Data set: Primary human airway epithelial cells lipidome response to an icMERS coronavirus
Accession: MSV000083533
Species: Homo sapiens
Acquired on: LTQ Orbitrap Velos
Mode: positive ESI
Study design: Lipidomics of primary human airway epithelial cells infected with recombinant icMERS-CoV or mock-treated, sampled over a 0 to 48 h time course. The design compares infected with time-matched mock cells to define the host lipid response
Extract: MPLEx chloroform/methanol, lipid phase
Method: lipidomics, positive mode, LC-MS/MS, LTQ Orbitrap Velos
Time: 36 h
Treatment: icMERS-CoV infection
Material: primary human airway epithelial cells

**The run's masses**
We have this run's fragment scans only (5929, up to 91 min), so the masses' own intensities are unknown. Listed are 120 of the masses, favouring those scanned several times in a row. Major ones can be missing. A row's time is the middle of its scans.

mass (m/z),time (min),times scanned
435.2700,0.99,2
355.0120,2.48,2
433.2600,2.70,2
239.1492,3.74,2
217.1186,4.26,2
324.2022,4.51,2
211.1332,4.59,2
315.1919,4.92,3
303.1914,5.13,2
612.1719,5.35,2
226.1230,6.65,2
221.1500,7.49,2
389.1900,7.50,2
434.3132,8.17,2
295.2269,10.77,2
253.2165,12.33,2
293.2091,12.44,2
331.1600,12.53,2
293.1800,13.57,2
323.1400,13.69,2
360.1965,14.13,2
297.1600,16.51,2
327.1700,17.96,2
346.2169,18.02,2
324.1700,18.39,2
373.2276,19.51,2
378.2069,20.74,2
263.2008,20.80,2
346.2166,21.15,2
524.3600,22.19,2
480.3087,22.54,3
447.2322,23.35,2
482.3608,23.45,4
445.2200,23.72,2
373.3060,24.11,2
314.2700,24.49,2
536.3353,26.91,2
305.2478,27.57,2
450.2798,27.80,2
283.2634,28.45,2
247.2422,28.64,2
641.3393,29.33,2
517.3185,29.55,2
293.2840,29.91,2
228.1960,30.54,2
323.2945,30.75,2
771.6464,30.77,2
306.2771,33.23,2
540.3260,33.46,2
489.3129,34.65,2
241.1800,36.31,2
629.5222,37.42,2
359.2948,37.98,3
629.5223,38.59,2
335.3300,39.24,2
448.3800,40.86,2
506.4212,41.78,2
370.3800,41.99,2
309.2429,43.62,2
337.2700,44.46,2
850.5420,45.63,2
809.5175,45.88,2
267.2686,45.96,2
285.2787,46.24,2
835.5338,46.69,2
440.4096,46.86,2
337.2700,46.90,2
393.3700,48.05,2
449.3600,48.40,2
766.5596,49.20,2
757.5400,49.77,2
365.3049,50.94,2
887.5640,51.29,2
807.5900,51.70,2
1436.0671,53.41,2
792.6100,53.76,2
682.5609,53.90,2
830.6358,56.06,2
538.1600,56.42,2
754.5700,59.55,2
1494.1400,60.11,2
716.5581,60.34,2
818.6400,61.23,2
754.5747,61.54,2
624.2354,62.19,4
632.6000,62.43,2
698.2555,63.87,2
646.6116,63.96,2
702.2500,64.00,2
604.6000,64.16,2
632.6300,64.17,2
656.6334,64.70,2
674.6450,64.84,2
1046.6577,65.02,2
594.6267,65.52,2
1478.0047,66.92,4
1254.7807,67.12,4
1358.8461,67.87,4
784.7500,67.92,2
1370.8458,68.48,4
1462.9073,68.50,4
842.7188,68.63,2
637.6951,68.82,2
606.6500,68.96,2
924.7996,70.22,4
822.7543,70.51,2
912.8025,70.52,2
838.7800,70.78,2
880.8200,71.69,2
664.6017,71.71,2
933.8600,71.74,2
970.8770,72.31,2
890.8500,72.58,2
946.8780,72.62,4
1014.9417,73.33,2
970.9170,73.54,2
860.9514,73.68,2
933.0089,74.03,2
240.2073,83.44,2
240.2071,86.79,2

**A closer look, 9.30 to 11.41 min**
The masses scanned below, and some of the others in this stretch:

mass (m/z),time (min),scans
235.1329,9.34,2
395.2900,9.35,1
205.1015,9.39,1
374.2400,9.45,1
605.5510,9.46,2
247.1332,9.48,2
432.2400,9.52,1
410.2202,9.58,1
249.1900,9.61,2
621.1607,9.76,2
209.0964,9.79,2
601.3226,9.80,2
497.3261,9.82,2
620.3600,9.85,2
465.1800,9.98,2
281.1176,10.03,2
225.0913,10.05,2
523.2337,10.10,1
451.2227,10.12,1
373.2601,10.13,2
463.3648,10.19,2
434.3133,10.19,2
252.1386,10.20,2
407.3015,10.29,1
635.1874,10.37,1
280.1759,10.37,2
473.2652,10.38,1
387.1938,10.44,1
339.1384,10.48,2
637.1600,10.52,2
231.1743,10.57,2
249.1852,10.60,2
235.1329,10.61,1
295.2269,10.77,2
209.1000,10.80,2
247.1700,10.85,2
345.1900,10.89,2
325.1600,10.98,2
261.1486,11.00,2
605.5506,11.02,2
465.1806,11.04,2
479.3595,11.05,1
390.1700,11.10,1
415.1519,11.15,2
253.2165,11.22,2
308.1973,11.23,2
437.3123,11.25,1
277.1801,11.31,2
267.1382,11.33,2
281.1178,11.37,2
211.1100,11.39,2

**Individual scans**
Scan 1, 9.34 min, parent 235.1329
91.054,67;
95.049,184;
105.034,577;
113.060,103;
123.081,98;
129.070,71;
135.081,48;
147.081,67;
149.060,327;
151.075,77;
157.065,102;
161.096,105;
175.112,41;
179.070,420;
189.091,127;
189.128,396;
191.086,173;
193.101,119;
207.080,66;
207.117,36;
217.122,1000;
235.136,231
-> Composition C14H19O3+; not identified further.
Fragment ions: 217.122 = C14H17O2+ loss of H2O | 189.128 = C13H17O+ loss of CH2O2 | 189.091 = C12H13O2+ loss of C2H6O | 179.070 = C10H11O3+ loss of C4H8 | 175.112 = C12H15O+ loss of C2H4O2 | 161.096 = C11H13O+ loss of C3H6O2 | 157.065 = C11H9O+ | 151.075 = C9H11O2+ loss of C5H8O | 149.060 = C9H9O2+ loss of C5H10O | 147.081 = C10H11O+ loss of C4H8O2 | 135.081 = C9H11O+ loss of C5H8O2 | 129.070 = C10H9+ loss of C4H10O3 | 123.081 = C8H11O+ loss of C6H8O2 | 113.060 = C6H9O2+ loss of C8H10O | 105.034 = C7H5O+ loss of C7H14O2 | 95.049 = C6H7O+ loss of C8H12O2 | 91.054 = C7H7+ loss of C7H12O3

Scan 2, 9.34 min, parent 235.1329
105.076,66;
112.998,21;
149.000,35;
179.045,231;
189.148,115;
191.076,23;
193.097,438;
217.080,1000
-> Tentative composition C14H19O3+. Much of the strong signal is not assigned to this ion.

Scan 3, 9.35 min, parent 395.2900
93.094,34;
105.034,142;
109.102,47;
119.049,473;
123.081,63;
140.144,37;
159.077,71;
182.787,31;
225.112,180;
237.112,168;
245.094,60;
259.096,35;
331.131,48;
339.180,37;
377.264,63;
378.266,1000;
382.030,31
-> C22H39N2O4+ fits the precursor's mass; [M+H]+ of C22H38N2O4. Structure not assigned.
Fragment ions: 378.266 = C22H36NO4+ loss of NH3 | 237.112 = C13H17O4+ loss of C9H22N2 | 225.112 = C12H17O4+ loss of C10H22N2 | 159.077 = C6H11N2O3+ | 123.081 = C8H11O+ | 119.049 = C8H7O+ | 109.102 = C8H13+ | 105.034 = C7H5O+

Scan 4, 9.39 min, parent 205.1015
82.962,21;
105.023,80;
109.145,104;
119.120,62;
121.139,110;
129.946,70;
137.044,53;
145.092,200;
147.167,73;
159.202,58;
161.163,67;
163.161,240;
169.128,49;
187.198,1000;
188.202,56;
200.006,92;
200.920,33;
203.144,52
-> Tentative composition C16H13+. This ion alone may not settle the call. Much of the strong signal is not assigned to this ion.

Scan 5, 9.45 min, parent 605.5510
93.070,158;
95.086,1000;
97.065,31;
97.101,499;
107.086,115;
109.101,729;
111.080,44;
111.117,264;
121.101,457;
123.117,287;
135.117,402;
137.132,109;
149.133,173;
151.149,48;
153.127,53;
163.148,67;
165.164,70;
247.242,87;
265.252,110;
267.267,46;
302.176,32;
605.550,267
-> Composition C39H73O4+; not identified further.
Fragment ions: 605.550 = C39H73O4+ precursor | 267.267 = C18H35O+ | 265.252 = C18H33O+ | 247.242 = C18H31+ | 165.164 = C12H21+ | 163.148 = C12H19+ | 153.127 = C10H17O+ | 151.149 = C11H19+ | 149.133 = C11H17+ | 137.132 = C10H17+ | 135.117 = C10H15+ | 123.117 = C9H15+ | 121.101 = C9H13+ | 111.117 = C8H15+ | 111.080 = C7H11O+ | 109.101 = C8H13+ | 107.086 = C8H11+ | 97.101 = C7H13+ | 95.086 = C7H11+ | 93.070 = C7H9+

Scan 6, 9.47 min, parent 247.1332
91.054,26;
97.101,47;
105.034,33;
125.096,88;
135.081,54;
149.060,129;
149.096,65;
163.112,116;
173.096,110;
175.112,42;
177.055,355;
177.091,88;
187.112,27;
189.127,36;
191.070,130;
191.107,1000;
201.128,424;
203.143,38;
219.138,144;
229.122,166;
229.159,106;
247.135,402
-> Composition C15H19O3+; not identified further.
Fragment ions: 247.135 = C15H19O3+ precursor | 229.122 = C15H17O2+ loss of H2O | 219.138 = C14H19O2+ loss of CO | 201.128 = C14H17O+ loss of CH2O2 | 191.107 = C12H15O2+ loss of C3H4O | 191.070 = C11H11O3+ loss of C4H8 | 177.091 = C11H13O2+ loss of C4H6O | 177.055 = C10H9O3+ loss of C5H10 | 175.112 = C12H15O+ loss of C3H4O2 | 173.096 = C12H13O+ loss of C3H6O2 | 163.112 = C11H15O+ loss of C4H4O2 | 149.096 = C10H13O+ loss of C5H6O2 | 149.060 = C9H9O2+ loss of C6H10O | 135.081 = C9H11O+ loss of C6H8O2 | 125.096 = C8H13O+ loss of C7H6O2 | 97.101 = C7H13+ loss of C8H6O3

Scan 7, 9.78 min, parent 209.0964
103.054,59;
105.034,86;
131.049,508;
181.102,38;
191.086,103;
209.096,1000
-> Ion C15H13O+, likely [M+H]+ of C15H12O; structure open.
Chance of each structure for C15H12O [M+H]+: 49% Chalcone, O=C(C=Cc1ccccc1)c1ccccc1 | 51% something else
Fragment ions: 209.096 = C15H13O+ precursor | 191.086 = C15H11+ loss of H2O | 181.102 = C14H13+ loss of CO | 131.049 = C9H7O+ loss of C6H6 | 105.034 = C7H5O+ loss of C8H8 | 103.054 = C8H7+ loss of C7H6O

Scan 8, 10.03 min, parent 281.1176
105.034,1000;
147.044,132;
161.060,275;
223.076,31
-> Composition C18H17O3+; not identified further.
Fragment ions: 161.060 = C10H9O2+ loss of C8H8O | 147.044 = C9H7O2+ loss of C9H10O | 105.034 = C7H5O+ loss of C11H12O2

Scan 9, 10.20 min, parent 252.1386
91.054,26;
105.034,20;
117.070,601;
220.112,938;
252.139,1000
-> Composition C17H18NO+; not identified further.
Fragment ions: 252.139 = C17H18NO+ precursor | 220.112 = C16H14N+ loss of CH4O | 117.070 = C9H9+ loss of C8H9NO

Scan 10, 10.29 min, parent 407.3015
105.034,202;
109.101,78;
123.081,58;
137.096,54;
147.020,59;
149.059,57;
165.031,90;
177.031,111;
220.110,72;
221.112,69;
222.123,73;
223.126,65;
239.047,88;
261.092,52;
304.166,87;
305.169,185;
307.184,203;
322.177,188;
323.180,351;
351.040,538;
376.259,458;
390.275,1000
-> Composition C22H39N4O3+; not identified further.
Fragment ions: 390.275 = C22H36N3O3+ loss of NH3 | 376.259 = C21H34N3O3+ loss of CH5N | 222.123 = C11H16N3O2+ loss of C11H23NO | 149.059 = C9H9O2+ | 137.096 = C9H13O+ | 123.081 = C8H11O+ | 109.101 = C8H13+ | 105.034 = C7H5O+

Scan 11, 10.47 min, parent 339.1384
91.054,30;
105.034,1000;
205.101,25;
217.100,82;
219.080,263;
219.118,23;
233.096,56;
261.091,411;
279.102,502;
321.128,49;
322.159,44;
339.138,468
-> Composition C24H19O2+; not identified further.
Fragment ions: 339.138 = C24H19O2+ precursor | 321.128 = C24H17O+ loss of H2O | 261.091 = C18H13O2+ loss of C6H6 | 233.096 = C17H13O+ loss of C7H6O | 219.080 = C16H11O+ loss of C8H8O | 217.100 = C17H13+ loss of C7H6O2 | 105.034 = C7H5O+

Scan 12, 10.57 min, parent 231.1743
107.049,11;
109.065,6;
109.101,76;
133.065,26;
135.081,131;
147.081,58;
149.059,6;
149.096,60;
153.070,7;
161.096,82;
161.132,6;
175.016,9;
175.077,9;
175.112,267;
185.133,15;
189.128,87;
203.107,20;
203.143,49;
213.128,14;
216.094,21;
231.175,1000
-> Composition C16H23O+; not identified further.
Fragment ions: 231.175 = C16H23O+ precursor | 203.143 = C14H19O+ loss of C2H4 | 189.128 = C13H17O+ loss of C3H6 | 185.133 = C14H17+ loss of C2H6O | 175.112 = C12H15O+ loss of C4H8 | 161.096 = C11H13O+ loss of C5H10 | 149.096 = C10H13O+ loss of C6H10 | 147.081 = C10H11O+ loss of C6H12 | 135.081 = C9H11O+ loss of C7H12 | 133.065 = C9H9O+ loss of C7H14 | 109.101 = C8H13+ loss of C8H10O | 107.049 = C7H7O+ loss of C9H16

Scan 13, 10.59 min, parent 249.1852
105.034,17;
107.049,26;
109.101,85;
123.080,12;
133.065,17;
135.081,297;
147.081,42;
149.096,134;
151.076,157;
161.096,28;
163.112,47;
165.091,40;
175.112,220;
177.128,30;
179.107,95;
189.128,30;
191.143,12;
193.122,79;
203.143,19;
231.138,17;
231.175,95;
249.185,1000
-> Composition C16H25O2+; not identified further.
Fragment ions: 249.185 = C16H25O2+ precursor | 231.175 = C16H23O+ loss of H2O | 203.143 = C14H19O+ loss of C2H6O | 193.122 = C12H17O2+ loss of C4H8 | 189.128 = C13H17O+ loss of C3H8O | 179.107 = C11H15O2+ loss of C5H10 | 177.128 = C12H17O+ loss of C4H8O | 175.112 = C12H15O+ loss of C4H10O | 165.091 = C10H13O2+ loss of C6H12 | 163.112 = C11H15O+ loss of C5H10O | 161.096 = C11H13O+ loss of C5H12O | 151.076 = C9H11O2+ loss of C7H14 | 149.096 = C10H13O+ loss of C6H12O | 147.081 = C10H11O+ loss of C6H14O | 135.081 = C9H11O+ loss of C7H14O | 133.065 = C9H9O+ loss of C7H16O | 123.080 = C8H11O+ loss of C8H14O | 109.101 = C8H13+ loss of C8H12O2 | 107.049 = C7H7O+ loss of C9H18O | 105.034 = C7H5O+ loss of C9H20O

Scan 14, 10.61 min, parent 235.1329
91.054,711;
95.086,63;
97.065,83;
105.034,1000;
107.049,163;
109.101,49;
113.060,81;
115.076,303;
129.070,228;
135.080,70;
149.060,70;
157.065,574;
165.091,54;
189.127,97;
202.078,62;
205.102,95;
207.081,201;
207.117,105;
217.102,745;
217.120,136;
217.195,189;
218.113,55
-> Ion C14H19O3+, likely [M+H]+ of C14H18O3; structure open.
Chance of each structure for C14H18O3 [M+H]+: 13% O=C(O)C(O)(c1ccccc1)C1CCCCC1 | 87% something else
Fragment ions: 189.127 = C13H17O+ loss of CH2O2 | 165.091 = C10H13O2+ loss of C4H6O | 157.065 = C11H9O+ | 149.060 = C9H9O2+ loss of C5H10O | 135.080 = C9H11O+ loss of C5H8O2 | 129.070 = C10H9+ loss of C4H10O3 | 115.076 = C6H11O2+ loss of C8H8O | 113.060 = C6H9O2+ loss of C8H10O | 109.101 = C8H13+ loss of C6H6O3 | 107.049 = C7H7O+ loss of C7H12O2 | 105.034 = C7H5O+ loss of C7H14O2 | 97.065 = C6H9O+ loss of C8H10O2 | 95.086 = C7H11+ loss of C7H8O3 | 91.054 = C7H7+ loss of C7H12O3

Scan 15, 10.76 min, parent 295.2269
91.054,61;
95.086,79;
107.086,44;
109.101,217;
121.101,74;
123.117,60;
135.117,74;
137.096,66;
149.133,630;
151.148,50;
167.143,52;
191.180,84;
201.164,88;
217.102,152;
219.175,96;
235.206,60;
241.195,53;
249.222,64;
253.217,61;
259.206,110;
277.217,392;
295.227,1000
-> Composition C18H31O3+; not identified further.
Fragment ions: 295.227 = C18H31O3+ precursor | 277.217 = C18H29O2+ loss of H2O | 259.206 = C18H27O+ loss of 2 H2O | 253.217 = C16H29O2+ loss of C2H2O | 249.222 = C17H29O+ loss of CH2O2 | 241.195 = C18H25+ loss of 3 H2O | 235.206 = C16H27O+ loss of C2H4O2 | 219.175 = C15H23O+ loss of C3H8O2 | 201.164 = C15H21+ | 191.180 = C14H23+ loss of C4H8O3 | 167.143 = C11H19O+ loss of C7H12O2 | 151.148 = C11H19+ loss of C7H12O3 | 149.133 = C11H17+ loss of C7H14O3 | 137.096 = C9H13O+ loss of C9H18O2 | 135.117 = C10H15+ loss of C8H16O3 | 123.117 = C9H15+ loss of C9H16O3 | 121.101 = C9H13+ loss of C9H18O3 | 109.101 = C8H13+ loss of C10H18O3 | 107.086 = C8H11+ loss of C10H20O3 | 95.086 = C7H11+ | 91.054 = C7H7+

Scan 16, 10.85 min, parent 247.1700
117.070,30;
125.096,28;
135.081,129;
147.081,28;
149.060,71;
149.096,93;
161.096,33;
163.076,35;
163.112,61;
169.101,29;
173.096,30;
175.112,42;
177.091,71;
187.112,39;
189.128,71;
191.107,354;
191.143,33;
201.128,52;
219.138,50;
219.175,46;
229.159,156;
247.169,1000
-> Ion C16H23O2+, likely [M+H]+ of C16H22O2; structure open.
Fragment ions: 247.169 = C16H23O2+ precursor | 229.159 = C16H21O+ loss of H2O | 219.175 = C15H23O+ loss of CO | 219.138 = C14H19O2+ loss of C2H4 | 201.128 = C14H17O+ loss of C2H6O | 191.143 = C13H19O+ loss of C3H4O | 191.107 = C12H15O2+ loss of C4H8 | 189.128 = C13H17O+ loss of C3H6O | 187.112 = C13H15O+ loss of C3H8O | 177.091 = C11H13O2+ loss of C5H10 | 175.112 = C12H15O+ loss of C4H8O | 173.096 = C12H13O+ loss of C4H10O | 169.101 = C13H13+ | 163.112 = C11H15O+ loss of C5H8O | 163.076 = C10H11O2+ loss of C6H12 | 161.096 = C11H13O+ loss of C5H10O | 149.096 = C10H13O+ loss of C6H10O | 149.060 = C9H9O2+ loss of C7H14 | 147.081 = C10H11O+ loss of C6H12O | 135.081 = C9H11O+ loss of C7H12O | 125.096 = C8H13O+ loss of C8H10O | 117.070 = C9H9+ loss of C7H14O2

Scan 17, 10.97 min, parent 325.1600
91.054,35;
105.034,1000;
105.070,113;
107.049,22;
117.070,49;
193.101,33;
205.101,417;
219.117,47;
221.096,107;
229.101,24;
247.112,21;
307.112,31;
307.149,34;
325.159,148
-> Composition C24H21O+; not identified further.
Fragment ions: 325.159 = C24H21O+ precursor | 221.096 = C16H13O+ loss of C8H8 | 219.117 = C17H15+ loss of C7H6O | 205.101 = C16H13+ loss of C8H8O | 117.070 = C9H9+ | 105.070 = C8H9+ | 105.034 = C7H5O+

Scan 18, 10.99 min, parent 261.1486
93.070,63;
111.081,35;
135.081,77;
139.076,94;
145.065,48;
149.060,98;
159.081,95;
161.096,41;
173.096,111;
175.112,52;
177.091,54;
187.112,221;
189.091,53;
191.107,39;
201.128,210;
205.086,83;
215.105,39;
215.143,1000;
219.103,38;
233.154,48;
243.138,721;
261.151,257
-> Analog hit: parthenolide | C=C1C(=O)OC2C1CCC(C)=CCCC1(C)OC21 | [M+H-H2O]+ | delta +30.0106 | +CH2O. Ion formula C16H21O3+. The scaffold is a hypothesis.
Fragment ions: 261.151 = C16H21O3+ precursor | 243.138 = C16H19O2+ loss of H2O | 233.154 = C15H21O2+ loss of CO | 219.103 = C13H15O3+ loss of C3H6 | 215.143 = C15H19O+ loss of CH2O2 | 205.086 = C12H13O3+ loss of C4H8 | 201.128 = C14H17O+ loss of C2H4O2 | 191.107 = C12H15O2+ loss of C4H6O | 189.091 = C12H13O2+ loss of C4H8O | 187.112 = C13H15O+ loss of C3H6O2 | 177.091 = C11H13O2+ loss of C5H8O | 175.112 = C12H15O+ loss of C4H6O2 | 173.096 = C12H13O+ loss of C4H8O2 | 161.096 = C11H13O+ loss of C5H8O2 | 159.081 = C11H11O+ loss of C5H10O2 | 149.060 = C9H9O2+ loss of C7H12O | 135.081 = C9H11O+ loss of C7H10O2 | 111.081 = C7H11O+ loss of C9H10O2 | 93.070 = C7H9+ loss of C9H12O3

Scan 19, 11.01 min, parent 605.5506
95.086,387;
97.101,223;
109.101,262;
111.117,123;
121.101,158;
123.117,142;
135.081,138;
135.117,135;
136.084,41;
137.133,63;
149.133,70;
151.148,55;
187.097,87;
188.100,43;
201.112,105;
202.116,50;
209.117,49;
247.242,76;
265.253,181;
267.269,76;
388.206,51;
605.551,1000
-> Composition C39H73O4+; not identified further.
Fragment ions: 605.551 = C39H73O4+ precursor | 267.269 = C18H35O+ | 265.253 = C18H33O+ | 247.242 = C18H31+ | 209.117 = C12H17O3+ | 201.112 = C10H17O4+ | 187.097 = C9H15O4+ | 151.148 = C11H19+ | 149.133 = C11H17+ | 137.133 = C10H17+ | 135.117 = C10H15+ | 135.081 = C9H11O+ | 123.117 = C9H15+ | 121.101 = C9H13+ | 111.117 = C8H15+ | 109.101 = C8H13+ | 97.101 = C7H13+ | 95.086 = C7H11+

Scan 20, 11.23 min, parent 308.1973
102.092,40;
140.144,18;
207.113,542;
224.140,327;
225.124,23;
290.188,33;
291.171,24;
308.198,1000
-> Composition C16H26N3O3+; not identified further.
Fragment ions: 308.198 = C16H26N3O3+ precursor | 291.171 = C16H23N2O3+ loss of NH3 | 290.188 = C16H24N3O2+ loss of H2O | 225.124 = C11H17N2O3+ loss of C5H9N | 224.140 = C11H18N3O2+ loss of C5H8O | 207.113 = C11H15N2O2+ loss of C5H11NO | 102.092 = C5H12NO+

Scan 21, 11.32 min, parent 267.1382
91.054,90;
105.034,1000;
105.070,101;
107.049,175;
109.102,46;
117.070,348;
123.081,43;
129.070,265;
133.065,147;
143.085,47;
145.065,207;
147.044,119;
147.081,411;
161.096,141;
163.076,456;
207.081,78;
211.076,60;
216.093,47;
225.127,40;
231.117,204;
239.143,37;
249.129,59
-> Composition C18H19O2+; not identified further.
Fragment ions: 231.117 = C18H15+ loss of 2 H2O | 225.127 = C16H17O+ loss of C2H2O | 211.076 = C14H11O2+ loss of C4H8 | 207.081 = C15H11O+ loss of C3H8O | 163.076 = C10H11O2+ loss of C8H8 | 161.096 = C11H13O+ loss of C7H6O | 147.081 = C10H11O+ loss of C8H8O | 147.044 = C9H7O2+ loss of C9H12 | 145.065 = C10H9O+ loss of C8H10O | 143.085 = C11H11+ loss of C7H8O2 | 133.065 = C9H9O+ loss of C9H10O | 129.070 = C10H9+ loss of C8H10O2 | 123.081 = C8H11O+ loss of C10H8O | 117.070 = C9H9+ loss of C9H10O2 | 109.102 = C8H13+ loss of C10H6O2 | 107.049 = C7H7O+ loss of C11H12O | 105.070 = C8H9+ loss of C10H10O2 | 105.034 = C7H5O+ loss of C11H14O | 91.054 = C7H7+ loss of C11H12O2

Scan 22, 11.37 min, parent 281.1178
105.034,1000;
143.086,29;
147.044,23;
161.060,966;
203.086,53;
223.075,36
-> Composition C18H17O3+; not identified further.
Fragment ions: 203.086 = C16H11+ loss of C2H6O3 | 161.060 = C10H9O2+ loss of C8H8O | 105.034 = C7H5O+ loss of C11H12O2

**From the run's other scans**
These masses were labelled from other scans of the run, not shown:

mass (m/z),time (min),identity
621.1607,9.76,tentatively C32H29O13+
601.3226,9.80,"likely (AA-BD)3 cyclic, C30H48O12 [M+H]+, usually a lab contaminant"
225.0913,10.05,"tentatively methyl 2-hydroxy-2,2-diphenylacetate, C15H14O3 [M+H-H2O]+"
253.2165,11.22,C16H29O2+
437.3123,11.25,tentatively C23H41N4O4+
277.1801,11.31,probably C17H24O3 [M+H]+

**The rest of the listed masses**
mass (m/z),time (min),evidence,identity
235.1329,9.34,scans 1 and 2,C14H19O3+
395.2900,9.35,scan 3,probably C22H38N2O4 [M+H]+
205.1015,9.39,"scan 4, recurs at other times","tentatively C16H13+ (the spectrum may be mixed) (perhaps background, or a peak's tail)"
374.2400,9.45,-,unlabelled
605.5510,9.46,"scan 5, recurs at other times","C39H73O4+ (perhaps background, or a peak's tail)"
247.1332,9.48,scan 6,C15H19O3+
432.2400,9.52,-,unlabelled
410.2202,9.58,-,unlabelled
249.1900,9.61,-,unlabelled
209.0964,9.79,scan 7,probably C15H12O [M+H]+
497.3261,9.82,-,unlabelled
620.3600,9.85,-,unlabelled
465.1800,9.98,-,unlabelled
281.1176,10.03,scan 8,C18H17O3+
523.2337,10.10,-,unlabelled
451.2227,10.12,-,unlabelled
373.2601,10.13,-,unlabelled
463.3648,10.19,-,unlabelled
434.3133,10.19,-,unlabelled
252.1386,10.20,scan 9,C17H18NO+
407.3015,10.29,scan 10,C22H39N4O3+
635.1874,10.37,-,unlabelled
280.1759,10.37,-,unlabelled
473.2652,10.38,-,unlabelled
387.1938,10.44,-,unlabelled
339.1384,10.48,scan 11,C24H19O2+
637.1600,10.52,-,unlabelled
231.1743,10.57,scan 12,C16H23O+
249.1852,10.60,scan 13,C16H25O2+
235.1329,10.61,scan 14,probably C14H18O3 [M+H]+
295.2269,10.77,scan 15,C18H31O3+
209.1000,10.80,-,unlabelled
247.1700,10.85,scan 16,probably C16H22O2 [M+H]+
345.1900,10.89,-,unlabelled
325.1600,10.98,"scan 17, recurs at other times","C24H21O+ (perhaps background, or a peak's tail)"
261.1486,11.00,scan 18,C16H21O3+
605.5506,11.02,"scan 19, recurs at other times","C39H73O4+ (perhaps background, or a peak's tail)"
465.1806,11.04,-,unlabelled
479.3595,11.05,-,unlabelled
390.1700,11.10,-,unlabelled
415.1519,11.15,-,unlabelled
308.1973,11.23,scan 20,C16H26N3O3+
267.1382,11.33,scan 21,C18H19O2+
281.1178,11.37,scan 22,C18H17O3+
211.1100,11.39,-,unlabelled